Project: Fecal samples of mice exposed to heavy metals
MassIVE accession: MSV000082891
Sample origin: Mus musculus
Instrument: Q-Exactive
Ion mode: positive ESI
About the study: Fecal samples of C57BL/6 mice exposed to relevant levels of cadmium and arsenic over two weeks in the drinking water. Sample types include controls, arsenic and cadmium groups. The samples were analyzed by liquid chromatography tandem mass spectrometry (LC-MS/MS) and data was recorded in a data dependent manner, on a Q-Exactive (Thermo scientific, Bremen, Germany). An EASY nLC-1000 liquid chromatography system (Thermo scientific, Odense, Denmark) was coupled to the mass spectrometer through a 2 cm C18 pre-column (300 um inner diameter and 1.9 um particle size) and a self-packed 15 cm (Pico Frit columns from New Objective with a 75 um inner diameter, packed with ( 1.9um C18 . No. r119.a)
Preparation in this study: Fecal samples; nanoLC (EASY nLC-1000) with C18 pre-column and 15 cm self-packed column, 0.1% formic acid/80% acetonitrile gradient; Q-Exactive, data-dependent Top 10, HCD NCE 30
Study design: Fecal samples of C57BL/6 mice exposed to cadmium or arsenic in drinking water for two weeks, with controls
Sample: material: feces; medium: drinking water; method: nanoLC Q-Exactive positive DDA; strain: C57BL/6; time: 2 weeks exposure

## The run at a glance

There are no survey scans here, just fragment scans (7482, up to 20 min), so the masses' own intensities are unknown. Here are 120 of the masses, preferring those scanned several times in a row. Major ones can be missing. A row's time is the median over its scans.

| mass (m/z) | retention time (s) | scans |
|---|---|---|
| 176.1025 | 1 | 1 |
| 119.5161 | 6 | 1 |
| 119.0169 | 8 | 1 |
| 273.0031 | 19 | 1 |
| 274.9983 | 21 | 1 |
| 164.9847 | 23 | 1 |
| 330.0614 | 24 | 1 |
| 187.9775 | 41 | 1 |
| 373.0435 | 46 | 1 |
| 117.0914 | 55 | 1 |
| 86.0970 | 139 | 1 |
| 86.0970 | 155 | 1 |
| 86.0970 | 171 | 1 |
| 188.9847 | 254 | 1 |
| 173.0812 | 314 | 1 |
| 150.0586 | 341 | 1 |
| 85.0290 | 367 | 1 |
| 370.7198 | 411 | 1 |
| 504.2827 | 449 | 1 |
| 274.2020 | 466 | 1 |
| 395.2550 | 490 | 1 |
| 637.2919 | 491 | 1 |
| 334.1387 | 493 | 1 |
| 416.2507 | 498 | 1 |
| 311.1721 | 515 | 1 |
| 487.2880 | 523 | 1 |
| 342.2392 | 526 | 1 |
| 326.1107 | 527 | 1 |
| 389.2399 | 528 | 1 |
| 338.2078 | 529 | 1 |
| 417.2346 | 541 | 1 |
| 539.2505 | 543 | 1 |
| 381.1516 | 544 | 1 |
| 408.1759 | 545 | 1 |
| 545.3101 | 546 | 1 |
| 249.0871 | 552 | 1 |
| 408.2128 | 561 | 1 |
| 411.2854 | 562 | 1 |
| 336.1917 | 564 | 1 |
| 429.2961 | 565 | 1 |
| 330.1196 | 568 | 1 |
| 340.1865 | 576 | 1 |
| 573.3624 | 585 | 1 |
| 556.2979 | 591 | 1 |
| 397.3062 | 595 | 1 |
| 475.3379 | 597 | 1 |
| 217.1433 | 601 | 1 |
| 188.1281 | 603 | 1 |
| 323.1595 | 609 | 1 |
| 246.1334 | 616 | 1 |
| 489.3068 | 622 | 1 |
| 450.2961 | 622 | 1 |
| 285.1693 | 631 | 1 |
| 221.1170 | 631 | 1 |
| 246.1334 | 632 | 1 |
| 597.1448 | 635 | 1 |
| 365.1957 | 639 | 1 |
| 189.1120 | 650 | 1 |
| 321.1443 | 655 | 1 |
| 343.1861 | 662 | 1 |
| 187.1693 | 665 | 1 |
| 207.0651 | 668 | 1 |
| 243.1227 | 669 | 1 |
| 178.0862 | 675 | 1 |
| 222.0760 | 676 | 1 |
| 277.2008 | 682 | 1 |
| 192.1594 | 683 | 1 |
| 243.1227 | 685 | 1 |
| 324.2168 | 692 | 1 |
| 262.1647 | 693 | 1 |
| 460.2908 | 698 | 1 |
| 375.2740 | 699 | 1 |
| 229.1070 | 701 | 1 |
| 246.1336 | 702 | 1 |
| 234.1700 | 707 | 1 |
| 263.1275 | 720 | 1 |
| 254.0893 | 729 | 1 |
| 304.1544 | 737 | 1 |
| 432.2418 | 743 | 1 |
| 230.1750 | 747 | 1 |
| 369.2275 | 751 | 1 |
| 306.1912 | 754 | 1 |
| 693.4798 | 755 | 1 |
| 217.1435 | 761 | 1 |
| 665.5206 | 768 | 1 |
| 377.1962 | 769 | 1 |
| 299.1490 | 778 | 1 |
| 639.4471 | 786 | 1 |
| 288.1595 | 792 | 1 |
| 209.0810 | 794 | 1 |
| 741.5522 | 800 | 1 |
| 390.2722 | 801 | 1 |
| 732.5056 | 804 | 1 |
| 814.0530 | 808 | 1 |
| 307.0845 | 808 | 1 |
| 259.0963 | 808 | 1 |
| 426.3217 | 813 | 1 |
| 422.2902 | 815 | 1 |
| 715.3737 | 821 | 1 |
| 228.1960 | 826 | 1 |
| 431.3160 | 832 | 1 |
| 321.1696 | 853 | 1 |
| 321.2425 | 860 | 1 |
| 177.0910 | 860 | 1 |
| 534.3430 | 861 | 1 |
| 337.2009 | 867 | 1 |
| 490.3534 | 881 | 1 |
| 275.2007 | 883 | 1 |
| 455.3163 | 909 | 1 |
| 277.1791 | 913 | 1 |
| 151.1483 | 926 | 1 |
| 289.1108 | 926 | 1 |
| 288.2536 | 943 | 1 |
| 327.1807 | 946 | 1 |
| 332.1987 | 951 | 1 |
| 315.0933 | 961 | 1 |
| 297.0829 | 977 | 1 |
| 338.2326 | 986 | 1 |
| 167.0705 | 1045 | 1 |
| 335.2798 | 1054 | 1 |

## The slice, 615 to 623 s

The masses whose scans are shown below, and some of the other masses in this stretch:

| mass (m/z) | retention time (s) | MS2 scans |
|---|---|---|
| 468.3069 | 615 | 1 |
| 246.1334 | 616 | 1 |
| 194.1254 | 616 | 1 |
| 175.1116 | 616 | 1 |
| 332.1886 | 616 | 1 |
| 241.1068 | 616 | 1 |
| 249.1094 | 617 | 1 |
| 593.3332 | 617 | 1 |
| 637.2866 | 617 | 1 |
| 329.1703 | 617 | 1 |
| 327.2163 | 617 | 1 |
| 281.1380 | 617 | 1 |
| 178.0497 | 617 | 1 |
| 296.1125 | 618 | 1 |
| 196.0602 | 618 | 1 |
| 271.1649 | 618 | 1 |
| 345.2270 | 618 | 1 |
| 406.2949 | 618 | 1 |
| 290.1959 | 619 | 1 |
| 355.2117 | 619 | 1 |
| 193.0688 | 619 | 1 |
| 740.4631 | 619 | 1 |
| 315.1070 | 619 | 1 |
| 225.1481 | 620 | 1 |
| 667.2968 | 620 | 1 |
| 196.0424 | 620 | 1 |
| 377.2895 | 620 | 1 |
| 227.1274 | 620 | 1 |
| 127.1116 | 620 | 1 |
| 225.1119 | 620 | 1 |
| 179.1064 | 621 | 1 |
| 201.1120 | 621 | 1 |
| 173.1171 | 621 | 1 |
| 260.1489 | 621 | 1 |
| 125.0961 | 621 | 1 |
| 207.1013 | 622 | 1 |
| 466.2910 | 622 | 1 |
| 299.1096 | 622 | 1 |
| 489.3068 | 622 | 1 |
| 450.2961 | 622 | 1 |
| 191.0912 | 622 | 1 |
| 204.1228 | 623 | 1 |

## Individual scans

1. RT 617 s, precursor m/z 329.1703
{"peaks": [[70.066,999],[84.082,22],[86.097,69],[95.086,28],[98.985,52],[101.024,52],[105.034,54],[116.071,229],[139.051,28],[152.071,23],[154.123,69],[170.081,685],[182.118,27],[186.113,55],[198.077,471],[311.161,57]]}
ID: Ion C15H25N2O6+, likely [M+H]+ of C15H24N2O6; structure open. Estimated probability 0.98. Class: Carboxylic acids and derivatives.
Fragment ions:
  311.161: C15H23N2O5+ (H2O lost)
  198.077: C9H12NO4+
  186.113: C9H16NO3+
  170.081: C8H12NO3+
  154.123: C9H16NO+
  116.071: C5H10NO2+
  105.034: C7H5O+
  101.024: C4H5O3+
  86.097: C5H12N+
  70.066: C4H8N+

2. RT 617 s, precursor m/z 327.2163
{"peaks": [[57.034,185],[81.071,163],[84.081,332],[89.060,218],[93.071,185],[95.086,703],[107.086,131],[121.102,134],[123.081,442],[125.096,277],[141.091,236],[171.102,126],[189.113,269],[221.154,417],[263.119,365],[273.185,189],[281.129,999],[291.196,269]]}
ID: Mass differences fit 2 H2O to 291.196, 3 H2O to 273.185. Small ions: 121.102 C9H13+, 107.086 C8H11+, 95.086 C7H11+, 93.071 C7H9+, 89.060 C4H9O2+, 84.081 C5H10N+, 81.071 C6H9+, 57.034 C3H5O+. Commonly read as 89.060 (polyethylene glycol unit), 84.081 (lysine or pipecolate immonium), though other structures fit.

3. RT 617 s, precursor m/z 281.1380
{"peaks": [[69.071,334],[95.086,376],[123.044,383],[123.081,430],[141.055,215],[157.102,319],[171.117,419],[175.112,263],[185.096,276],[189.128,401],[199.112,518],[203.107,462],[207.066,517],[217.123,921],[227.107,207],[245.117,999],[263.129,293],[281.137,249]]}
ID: Mass differences fit H2O to 263.129, 2 H2O to 245.117, 3 H2O to 227.107, CH2O2 + H2O to 217.123. Small ions: 171.117 C13H15+, 157.102 C12H13+, 95.086 C7H11+, 69.071 C5H9+.

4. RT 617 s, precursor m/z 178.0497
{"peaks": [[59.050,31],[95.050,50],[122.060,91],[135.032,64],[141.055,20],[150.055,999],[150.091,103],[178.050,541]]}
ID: Ion C9H8NO3+, likely [M+H]+ of C9H7NO3; structure open. Estimated probability 0.80.
Chance of each structure for C9H7NO3 [M+H]+:
  5-Methoxyisatin, COc1ccc2c(c1)C(=O)C(=O)N2 0.18
  something else 0.82
Fragment ions:
  178.050: C9H8NO3+ (precursor)
  150.055: C8H8NO2+ (CO lost)
  122.060: C7H8NO+ (C2O2 lost)
  95.050: C6H7O+ (C3HNO2 lost)

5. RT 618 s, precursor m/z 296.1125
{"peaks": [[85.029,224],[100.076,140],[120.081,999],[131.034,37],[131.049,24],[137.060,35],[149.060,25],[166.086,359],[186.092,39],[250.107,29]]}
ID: Ion C14H18NO6+, likely [M+H]+ of C14H17NO6; structure open. Estimated probability 0.98. Class: Carboxylic acids and derivatives.
Chance of each structure for C14H17NO6 [M+H]+:
  O=C(CCC(O)C(=O)O)NC(Cc1ccccc1)C(=O)O (in silico) 0.20
  2-[[(1R)-1-carboxy-2-phenylethyl]amino]pentanedioic acid, O=C(O)CCC(NC(Cc1ccccc1)C(=O)O)C(=O)O 0.03
  something else 0.77
Fragment ions:
  166.086: C9H12NO2+
  120.081: C8H10N+
  100.076: C5H10NO+
  85.029: C4H5O2+

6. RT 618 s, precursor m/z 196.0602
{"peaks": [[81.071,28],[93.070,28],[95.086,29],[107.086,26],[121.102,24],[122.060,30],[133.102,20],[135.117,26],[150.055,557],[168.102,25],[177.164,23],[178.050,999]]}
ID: Ion C9H10NO4+, likely [M+H]+ of C9H9NO4; structure open. Estimated probability 0.95.
Chance of each structure for C9H9NO4 [M+H]+:
  2-Hydroxy-7-methoxy-2H-1,4-benzoxazin-3(4H)-one, COc1ccc2c(c1)OC(O)C(=O)N2 0.44
  something else 0.56
Fragment ions:
  178.050: C9H8NO3+ (H2O lost)
  150.055: C8H8NO2+ (CH2O2 lost)

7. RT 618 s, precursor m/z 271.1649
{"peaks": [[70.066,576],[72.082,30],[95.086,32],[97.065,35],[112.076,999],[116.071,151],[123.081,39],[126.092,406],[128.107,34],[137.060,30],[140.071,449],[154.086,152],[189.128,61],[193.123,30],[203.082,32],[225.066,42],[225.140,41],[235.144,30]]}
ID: Ion C13H23N2O4+, likely [M+H]+ of C13H22N2O4; structure open. This scan alone may not settle the call. Estimated probability 0.80.
Fragment ions:
  154.086: C8H12NO2+
  140.071: C7H10NO2+
  126.092: C7H12NO+
  116.071: C5H10NO2+
  112.076: C6H10NO+
  70.066: C4H8N+

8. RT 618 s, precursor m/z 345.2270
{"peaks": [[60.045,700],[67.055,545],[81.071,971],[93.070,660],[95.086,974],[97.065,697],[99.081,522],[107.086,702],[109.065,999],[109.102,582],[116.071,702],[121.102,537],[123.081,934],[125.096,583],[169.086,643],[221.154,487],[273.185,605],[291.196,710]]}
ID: Mass differences fit 3 H2O to 291.196. Small ions: 121.102 C9H13+, 116.071 C5H10NO2+, 109.102 C8H13+, 107.086 C8H11+, 99.081 C6H11O+, 97.065 C6H9O+, 95.086 C7H11+, 93.070 C7H9+, 81.071 C6H9+, 67.055 C5H7+, 60.045 C2H6NO+.

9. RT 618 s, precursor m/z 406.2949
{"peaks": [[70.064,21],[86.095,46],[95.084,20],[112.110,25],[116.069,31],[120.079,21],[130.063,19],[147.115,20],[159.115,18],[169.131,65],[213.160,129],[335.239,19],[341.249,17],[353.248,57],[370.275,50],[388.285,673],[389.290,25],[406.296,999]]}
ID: Tentative composition C24H40NO4+. This scan alone may not settle the call. Estimated probability 0.83.
Fragment ions:
  406.296: C24H40NO4+ (precursor)
  388.285: C24H38NO3+ (H2O lost)
  370.275: C24H36NO2+ (2 H2O lost)
  353.248: C24H33O2+ (2 H2O + NH3 lost)

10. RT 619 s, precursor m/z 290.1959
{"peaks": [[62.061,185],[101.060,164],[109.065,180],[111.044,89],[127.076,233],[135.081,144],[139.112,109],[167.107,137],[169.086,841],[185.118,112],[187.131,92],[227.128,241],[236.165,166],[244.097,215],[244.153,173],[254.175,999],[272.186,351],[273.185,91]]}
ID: Level 4: C14H27NO5 | [M+H]+.
Fragment ions:
  272.186: C14H26NO4+ (H2O lost)
  254.175: C14H24NO3+ (2 H2O lost)
  236.165: C14H22NO2+ (3 H2O lost)
  227.128: C12H19O4+
  185.118: C10H17O3+
  139.112: C9H15O+
  135.081: C9H11O+
  127.076: C7H11O2+
  111.044: C6H7O2+
  109.065: C7H9O+
  101.060: C5H9O2+
  62.061: C2H8NO+

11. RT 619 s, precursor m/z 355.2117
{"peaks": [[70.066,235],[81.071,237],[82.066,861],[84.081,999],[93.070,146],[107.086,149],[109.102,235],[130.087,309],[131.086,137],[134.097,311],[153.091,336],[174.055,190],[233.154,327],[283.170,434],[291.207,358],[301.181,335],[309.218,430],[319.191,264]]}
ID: Mass differences fit 2 H2O to 319.191, 3 H2O to 301.181. Small ions: 134.097 C9H12N+, 131.086 C10H11+, 109.102 C8H13+, 107.086 C8H11+, 93.070 C7H9+, 84.081 C5H10N+, 82.066 C5H8N+, 81.071 C6H9+, 70.066 C4H8N+. Commonly read as 84.081 (lysine or pipecolate immonium), 70.066 (proline immonium), though other structures fit.

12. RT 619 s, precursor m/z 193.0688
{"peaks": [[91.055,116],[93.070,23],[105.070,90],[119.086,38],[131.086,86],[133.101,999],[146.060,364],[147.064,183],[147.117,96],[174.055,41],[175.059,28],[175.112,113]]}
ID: Ion formula C10H10NO3+; adduct and structure open. What was isolated is the M+1 isotope of that ion.

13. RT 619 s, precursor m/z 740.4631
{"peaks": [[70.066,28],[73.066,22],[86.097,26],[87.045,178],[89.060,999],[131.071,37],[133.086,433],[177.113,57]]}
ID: Likely HO-PEG16-OH, OCCOCCOCCOCCOCCOCCOCCOCCOCCOCCOCCOCCOCCOCCOCCOCCO (C32H66O17, [M+NH4]+). Estimated probability 0.83. Class: Organooxygen compounds.
Chance of each structure for C32H66O17 [M+NH4]+:
  HO-PEG16-OH, OCCOCCOCCOCCOCCOCCOCCOCCOCCOCCOCCOCCOCCOCCOCCOCCO 0.83
  something else 0.17
Fragment ions:
  177.113: C8H17O4+ (piece *CCOCCOCCOCCO)
  133.086: C6H13O3+ (piece *CCOCCOCCO)
  89.060: C4H9O2+ (piece *CCOCCO)
  87.045: C4H7O2+

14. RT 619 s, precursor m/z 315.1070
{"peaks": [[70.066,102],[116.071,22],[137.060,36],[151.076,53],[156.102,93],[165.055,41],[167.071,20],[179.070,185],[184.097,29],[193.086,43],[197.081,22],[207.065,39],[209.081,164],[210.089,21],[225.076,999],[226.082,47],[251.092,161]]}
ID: Mass differences fit CH2O2 + H2O to 251.092. Small ions: 70.066 C4H8N+.

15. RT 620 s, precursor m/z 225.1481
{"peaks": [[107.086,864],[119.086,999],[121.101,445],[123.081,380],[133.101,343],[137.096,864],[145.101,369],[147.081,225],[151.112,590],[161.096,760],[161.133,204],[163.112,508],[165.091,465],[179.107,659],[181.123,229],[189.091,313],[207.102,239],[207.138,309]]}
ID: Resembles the [M+H]+ spectrum of Walleminone (C=C1CC(O)C(O)C(C)C(=O)CC2C1CC2(C)C, m/z 253.1798); the precursor differs by -C2H4. Formula C13H20O3, [M+H]+. The formula is firmer than the structure.
Fragment ions:
  207.138: C13H19O2+ (H2O lost)
  181.123: C11H17O2+ (C2H4O lost)
  179.107: C11H15O2+ (C2H6O lost)
  165.091: C10H13O2+ (C3H8O lost)
  163.112: C11H15O+ (C2H6O2 lost)
  161.133: C12H17+ (CH2O2 + H2O lost)
  161.096: C11H13O+
  151.112: C10H15O+ (C3H6O2 lost)
  145.101: C11H13+
  137.096: C9H13O+ (C4H8O2 lost)
  133.101: C10H13+ (C3H8O3 lost)
  123.081: C8H11O+
  121.101: C9H13+
  119.086: C9H11+
  107.086: C8H11+

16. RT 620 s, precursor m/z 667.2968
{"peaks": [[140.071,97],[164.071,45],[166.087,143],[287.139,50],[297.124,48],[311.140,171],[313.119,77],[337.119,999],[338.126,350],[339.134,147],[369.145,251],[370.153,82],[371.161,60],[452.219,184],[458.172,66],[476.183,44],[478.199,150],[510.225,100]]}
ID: Ion C34H43N4O10+, likely [M+H]+ of C34H42N4O10; structure open. Estimated probability 0.70.
Fragment ions:
  510.225: C27H32N3O7+
  478.199: C26H28N3O6+
  476.183: C26H26N3O6+
  458.172: C26H24N3O5+
  452.219: C25H30N3O5+
  371.161: C20H23N2O5+
  370.153: C17H24NO8+
  369.145: C20H21N2O5+
  339.134: C19H19N2O4+
  338.126: C16H20NO7+
  337.119: C19H17N2O4+
  313.119: C17H17N2O4+
  311.140: C18H19N2O3+
  297.124: C17H17N2O3+
  287.139: C16H19N2O3+
  166.087: C9H12NO2+
  164.071: C9H10NO2+
  140.071: C7H10NO2+

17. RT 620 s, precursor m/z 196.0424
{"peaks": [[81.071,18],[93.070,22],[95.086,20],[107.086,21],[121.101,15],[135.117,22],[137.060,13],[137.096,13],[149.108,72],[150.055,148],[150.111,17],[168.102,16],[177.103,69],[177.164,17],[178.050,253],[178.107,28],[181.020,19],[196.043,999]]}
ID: Small ions: 93.070 C7H9+, 81.071 C6H9+.

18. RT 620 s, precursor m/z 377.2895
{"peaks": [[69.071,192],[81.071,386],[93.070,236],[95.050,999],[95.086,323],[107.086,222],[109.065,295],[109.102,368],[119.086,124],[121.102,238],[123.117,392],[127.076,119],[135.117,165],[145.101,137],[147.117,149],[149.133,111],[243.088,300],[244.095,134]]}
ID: Small ions: 149.133 C11H17+, 147.117 C11H15+, 145.101 C11H13+, 135.117 C10H15+, 123.117 C9H15+, 121.102 C9H13+, 119.086 C9H11+, 109.102 C8H13+, 107.086 C8H11+, 95.086 C7H11+, 95.050 C6H7O+, 93.070 C7H9+, 81.071 C6H9+, 69.071 C5H9+.

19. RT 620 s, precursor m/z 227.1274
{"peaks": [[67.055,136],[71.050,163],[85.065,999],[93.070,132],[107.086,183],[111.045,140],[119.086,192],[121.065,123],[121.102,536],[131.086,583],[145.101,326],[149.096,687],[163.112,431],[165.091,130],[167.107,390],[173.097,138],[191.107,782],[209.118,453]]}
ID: Ion formula C12H19O4+; adduct and structure open. Estimated probability 1.00. Class: Fatty Acyls.
Fragment ions:
  209.118: C12H17O3+ (H2O lost)
  191.107: C12H15O2+ (2 H2O lost)
  173.097: C12H13O+ (3 H2O lost)
  167.107: C10H15O2+ (C2H4O2 lost)
  165.091: C10H13O2+ (C2H6O2 lost)
  163.112: C11H15O+ (CH2O2 + H2O lost)
  149.096: C10H13O+ (C2H6O3 lost)
  145.101: C11H13+
  131.086: C10H11+
  121.102: C9H13+
  121.065: C8H9O+
  119.086: C9H11+
  111.045: C6H7O2+
  107.086: C8H11+
  93.070: C7H9+
  85.065: C5H9O+
  71.050: C4H7O+
  67.055: C5H7+

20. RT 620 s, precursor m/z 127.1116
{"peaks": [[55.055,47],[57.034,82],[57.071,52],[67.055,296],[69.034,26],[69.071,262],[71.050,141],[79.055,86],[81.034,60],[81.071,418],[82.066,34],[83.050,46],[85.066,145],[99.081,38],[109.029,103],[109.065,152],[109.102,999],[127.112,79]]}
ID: Ion C8H15O+, likely [M+H]+ of C8H14O; structure open. Estimated probability 0.87.
Fragment ions:
  127.112: C8H15O+ (precursor)
  109.102: C8H13+ (H2O lost)
  85.066: C5H9O+ (C3H6 lost)
  83.050: C5H7O+ (C3H8 lost)
  81.071: C6H9+ (C2H6O lost)
  79.055: C6H7+
  71.050: C4H7O+ (C4H8 lost)
  69.071: C5H9+ (C3H6O lost)
  67.055: C5H7+ (C3H8O lost)
  57.071: C4H9+ (C4H6O lost)
  57.034: C3H5O+ (C5H10 lost)
  55.055: C4H7+ (C4H8O lost)

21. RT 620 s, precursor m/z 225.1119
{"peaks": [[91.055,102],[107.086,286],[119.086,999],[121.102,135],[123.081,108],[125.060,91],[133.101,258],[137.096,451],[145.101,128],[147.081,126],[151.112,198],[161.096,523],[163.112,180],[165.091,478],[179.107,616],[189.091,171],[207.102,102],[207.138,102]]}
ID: Ion formula C12H17O4+; adduct and structure open. Estimated probability 1.00.
Fragment ions:
  207.102: C12H15O3+ (H2O lost)
  189.091: C12H13O2+ (2 H2O lost)
  179.107: C11H15O2+ (CH2O2 lost)
  165.091: C10H13O2+ (C2H4O2 lost)
  163.112: C11H15O+ (CH2O3 lost)
  161.096: C11H13O+ (CH2O2 + H2O lost)
  151.112: C10H15O+ (C2H2O3 lost)
  147.081: C10H11O+ (C2H6O3 lost)
  145.101: C11H13+ (CH4O4 lost)
  137.096: C9H13O+ (C3H4O3 lost)
  133.101: C10H13+ (C2H4O4 lost)
  125.060: C7H9O2+
  123.081: C8H11O+
  121.102: C9H13+
  119.086: C9H11+
  107.086: C8H11+
  91.055: C7H7+

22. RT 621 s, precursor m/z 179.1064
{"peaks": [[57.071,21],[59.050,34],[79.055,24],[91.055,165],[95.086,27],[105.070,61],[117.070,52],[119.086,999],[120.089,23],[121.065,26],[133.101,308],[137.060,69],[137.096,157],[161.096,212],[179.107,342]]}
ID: Ion formula C11H15O2+; adduct and structure open. Estimated probability 1.00.
Fragment ions:
  179.107: C11H15O2+ (precursor)
  161.096: C11H13O+ (H2O lost)
  137.096: C9H13O+ (C2H2O lost)
  137.060: C8H9O2+ (C3H6 lost)
  133.101: C10H13+ (CH2O2 lost)
  119.086: C9H11+ (C2H4O2 lost)
  117.070: C9H9+ (C2H6O2 lost)
  105.070: C8H9+ (C3H6O2 lost)
  91.055: C7H7+ (C4H8O2 lost)

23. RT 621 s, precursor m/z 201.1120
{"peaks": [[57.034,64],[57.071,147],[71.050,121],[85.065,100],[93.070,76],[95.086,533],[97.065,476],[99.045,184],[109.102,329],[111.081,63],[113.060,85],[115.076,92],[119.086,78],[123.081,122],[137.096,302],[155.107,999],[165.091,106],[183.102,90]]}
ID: Ion C10H17O4+, likely [M+H]+ of C10H16O4; structure open. This scan alone may not settle the call. Estimated probability 0.76.
Fragment ions:
  183.102: C10H15O3+ (H2O lost)
  165.091: C10H13O2+ (2 H2O lost)
  155.107: C9H15O2+ (CH2O2 lost)
  137.096: C9H13O+ (CH2O2 + H2O lost)
  123.081: C8H11O+ (C2H6O3 lost)
  119.086: C9H11+
  115.076: C6H11O2+ (C4H6O2 lost)
  113.060: C6H9O2+ (C4H8O2 lost)
  111.081: C7H11O+ (C3H6O3 lost)
  109.102: C8H13+ (C2H4O4 lost)
  99.045: C5H7O2+
  97.065: C6H9O+
  95.086: C7H11+
  93.070: C7H9+
  85.065: C5H9O+
  71.050: C4H7O+
  57.071: C4H9+
  57.034: C3H5O+

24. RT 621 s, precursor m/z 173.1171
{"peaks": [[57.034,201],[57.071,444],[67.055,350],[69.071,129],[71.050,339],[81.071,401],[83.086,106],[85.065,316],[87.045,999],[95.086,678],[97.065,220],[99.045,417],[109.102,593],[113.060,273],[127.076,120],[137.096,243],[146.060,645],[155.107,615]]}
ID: Ion formula C9H17O3+; adduct and structure open. Estimated probability 0.95.
Fragment ions:
  155.107: C9H15O2+ (H2O lost)
  137.096: C9H13O+ (2 H2O lost)
  127.076: C7H11O2+ (C2H6O lost)
  113.060: C6H9O2+ (C3H8O lost)
  109.102: C8H13+ (CH2O2 + H2O lost)
  99.045: C5H7O2+ (C4H10O lost)
  97.065: C6H9O+ (C3H8O2 lost)
  95.086: C7H11+ (C2H6O3 lost)
  87.045: C4H7O2+ (C5H10O lost)
  85.065: C5H9O+ (C4H8O2 lost)
  83.086: C6H11+ (C3H6O3 lost)
  81.071: C6H9+ (C3H8O3 lost)
  71.050: C4H7O+
  69.071: C5H9+
  67.055: C5H7+
  57.071: C4H9+
  57.034: C3H5O+

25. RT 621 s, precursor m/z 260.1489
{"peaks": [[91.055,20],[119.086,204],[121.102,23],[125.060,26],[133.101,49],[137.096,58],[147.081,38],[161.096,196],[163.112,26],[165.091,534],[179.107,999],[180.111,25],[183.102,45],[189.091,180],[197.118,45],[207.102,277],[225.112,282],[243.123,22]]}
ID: Ion formula C12H22NO5+; adduct and structure open. Estimated probability 1.00.
Fragment ions:
  225.112: C12H17O4+ (H2O + NH3 lost)
  207.102: C12H15O3+ (2 H2O + NH3 lost)
  197.118: C11H17O3+ (CH5NO2 lost)
  189.091: C12H13O2+
  183.102: C10H15O3+ (C2H7NO2 lost)
  179.107: C11H15O2+
  165.091: C10H13O2+
  161.096: C11H13O+
  137.096: C9H13O+
  133.101: C10H13+
  119.086: C9H11+

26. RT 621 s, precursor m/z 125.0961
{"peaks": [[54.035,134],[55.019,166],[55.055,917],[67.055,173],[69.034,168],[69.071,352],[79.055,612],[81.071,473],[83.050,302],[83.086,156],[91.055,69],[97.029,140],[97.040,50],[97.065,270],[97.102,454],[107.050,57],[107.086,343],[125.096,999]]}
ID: Ion formula C8H13O+; adduct and structure open. Estimated probability 1.00.
Fragment ions:
  125.096: C8H13O+ (precursor)
  107.086: C8H11+ (H2O lost)
  97.102: C7H13+ (CO lost)
  97.065: C6H9O+ (C2H4 lost)
  91.055: C7H7+
  83.086: C6H11+ (C2H2O lost)
  83.050: C5H7O+ (C3H6 lost)
  81.071: C6H9+ (C2H4O lost)
  79.055: C6H7+ (C2H6O lost)
  69.071: C5H9+ (C3H4O lost)
  69.034: C4H5O+ (C4H8 lost)
  67.055: C5H7+ (C3H6O lost)
  55.055: C4H7+ (C4H6O lost)
  55.019: C3H3O+ (C5H10 lost)

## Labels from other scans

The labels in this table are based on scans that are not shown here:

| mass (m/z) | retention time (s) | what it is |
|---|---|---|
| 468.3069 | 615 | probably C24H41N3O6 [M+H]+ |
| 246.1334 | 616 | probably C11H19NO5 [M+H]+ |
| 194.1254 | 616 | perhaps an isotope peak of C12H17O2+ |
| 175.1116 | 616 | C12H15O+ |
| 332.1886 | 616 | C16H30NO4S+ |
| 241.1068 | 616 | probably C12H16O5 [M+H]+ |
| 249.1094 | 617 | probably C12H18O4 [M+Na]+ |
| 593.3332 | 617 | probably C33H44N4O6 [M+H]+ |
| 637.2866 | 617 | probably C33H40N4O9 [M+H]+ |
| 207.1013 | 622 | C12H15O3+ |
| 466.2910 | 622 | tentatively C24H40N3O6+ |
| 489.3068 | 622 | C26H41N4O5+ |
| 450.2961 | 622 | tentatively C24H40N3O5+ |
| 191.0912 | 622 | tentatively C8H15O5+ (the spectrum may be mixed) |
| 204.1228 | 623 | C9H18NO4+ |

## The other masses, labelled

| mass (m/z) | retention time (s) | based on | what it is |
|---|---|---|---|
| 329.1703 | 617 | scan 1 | probably C15H24N2O6 [M+H]+ |
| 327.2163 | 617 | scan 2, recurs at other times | not assigned (perhaps background, or a peak's tail) |
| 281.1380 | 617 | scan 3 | not assigned |
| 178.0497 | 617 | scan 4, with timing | probably [M+H-H2O]+ of the molecule that gives 196.0602 (C9H9NO4) |
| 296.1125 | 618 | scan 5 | probably C14H17NO6 [M+H]+ |
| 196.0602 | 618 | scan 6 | probably C9H9NO4 [M+H]+ |
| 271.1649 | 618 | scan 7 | probably C13H22N2O4 [M+H]+ |
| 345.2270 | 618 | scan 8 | not assigned |
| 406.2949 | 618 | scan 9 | tentatively C24H40NO4+ |
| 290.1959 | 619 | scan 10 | probably C14H27NO5 [M+H]+ |
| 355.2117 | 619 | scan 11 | not assigned |
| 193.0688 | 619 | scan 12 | perhaps an isotope peak of C10H10NO3+ |
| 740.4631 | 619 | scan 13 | likely HO-PEG16-OH, C32H66O17 [M+NH4]+, usually a lab contaminant |
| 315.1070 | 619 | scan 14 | not assigned |
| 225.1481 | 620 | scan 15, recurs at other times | probably C13H20O3 [M+H]+ (perhaps background, or a peak's tail) |
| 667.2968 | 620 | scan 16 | probably C34H42N4O10 [M+H]+ |
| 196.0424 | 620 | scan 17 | not assigned |
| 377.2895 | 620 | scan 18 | not assigned |
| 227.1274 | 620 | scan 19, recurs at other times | C12H19O4+ (perhaps background, or a peak's tail) |
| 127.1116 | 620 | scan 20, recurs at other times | probably C8H14O [M+H]+ (perhaps background, or a peak's tail) |
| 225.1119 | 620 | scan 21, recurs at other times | C12H17O4+ (perhaps background, or a peak's tail) |
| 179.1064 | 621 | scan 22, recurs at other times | C11H15O2+ (perhaps background, or a peak's tail) |
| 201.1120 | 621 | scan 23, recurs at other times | probably C10H16O4 [M+H]+ (perhaps background, or a peak's tail) |
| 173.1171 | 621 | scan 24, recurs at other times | C9H17O3+ (perhaps background, or a peak's tail) |
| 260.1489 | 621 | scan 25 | C12H22NO5+ |
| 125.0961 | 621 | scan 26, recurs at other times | C8H13O+ (perhaps background, or a peak's tail) |
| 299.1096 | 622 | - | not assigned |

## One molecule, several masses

- At 618 s, 2 masses probably come from one molecule, C9H9NO4: 196.0602 [M+H]+ and 178.0497 [M+H-H2O]+.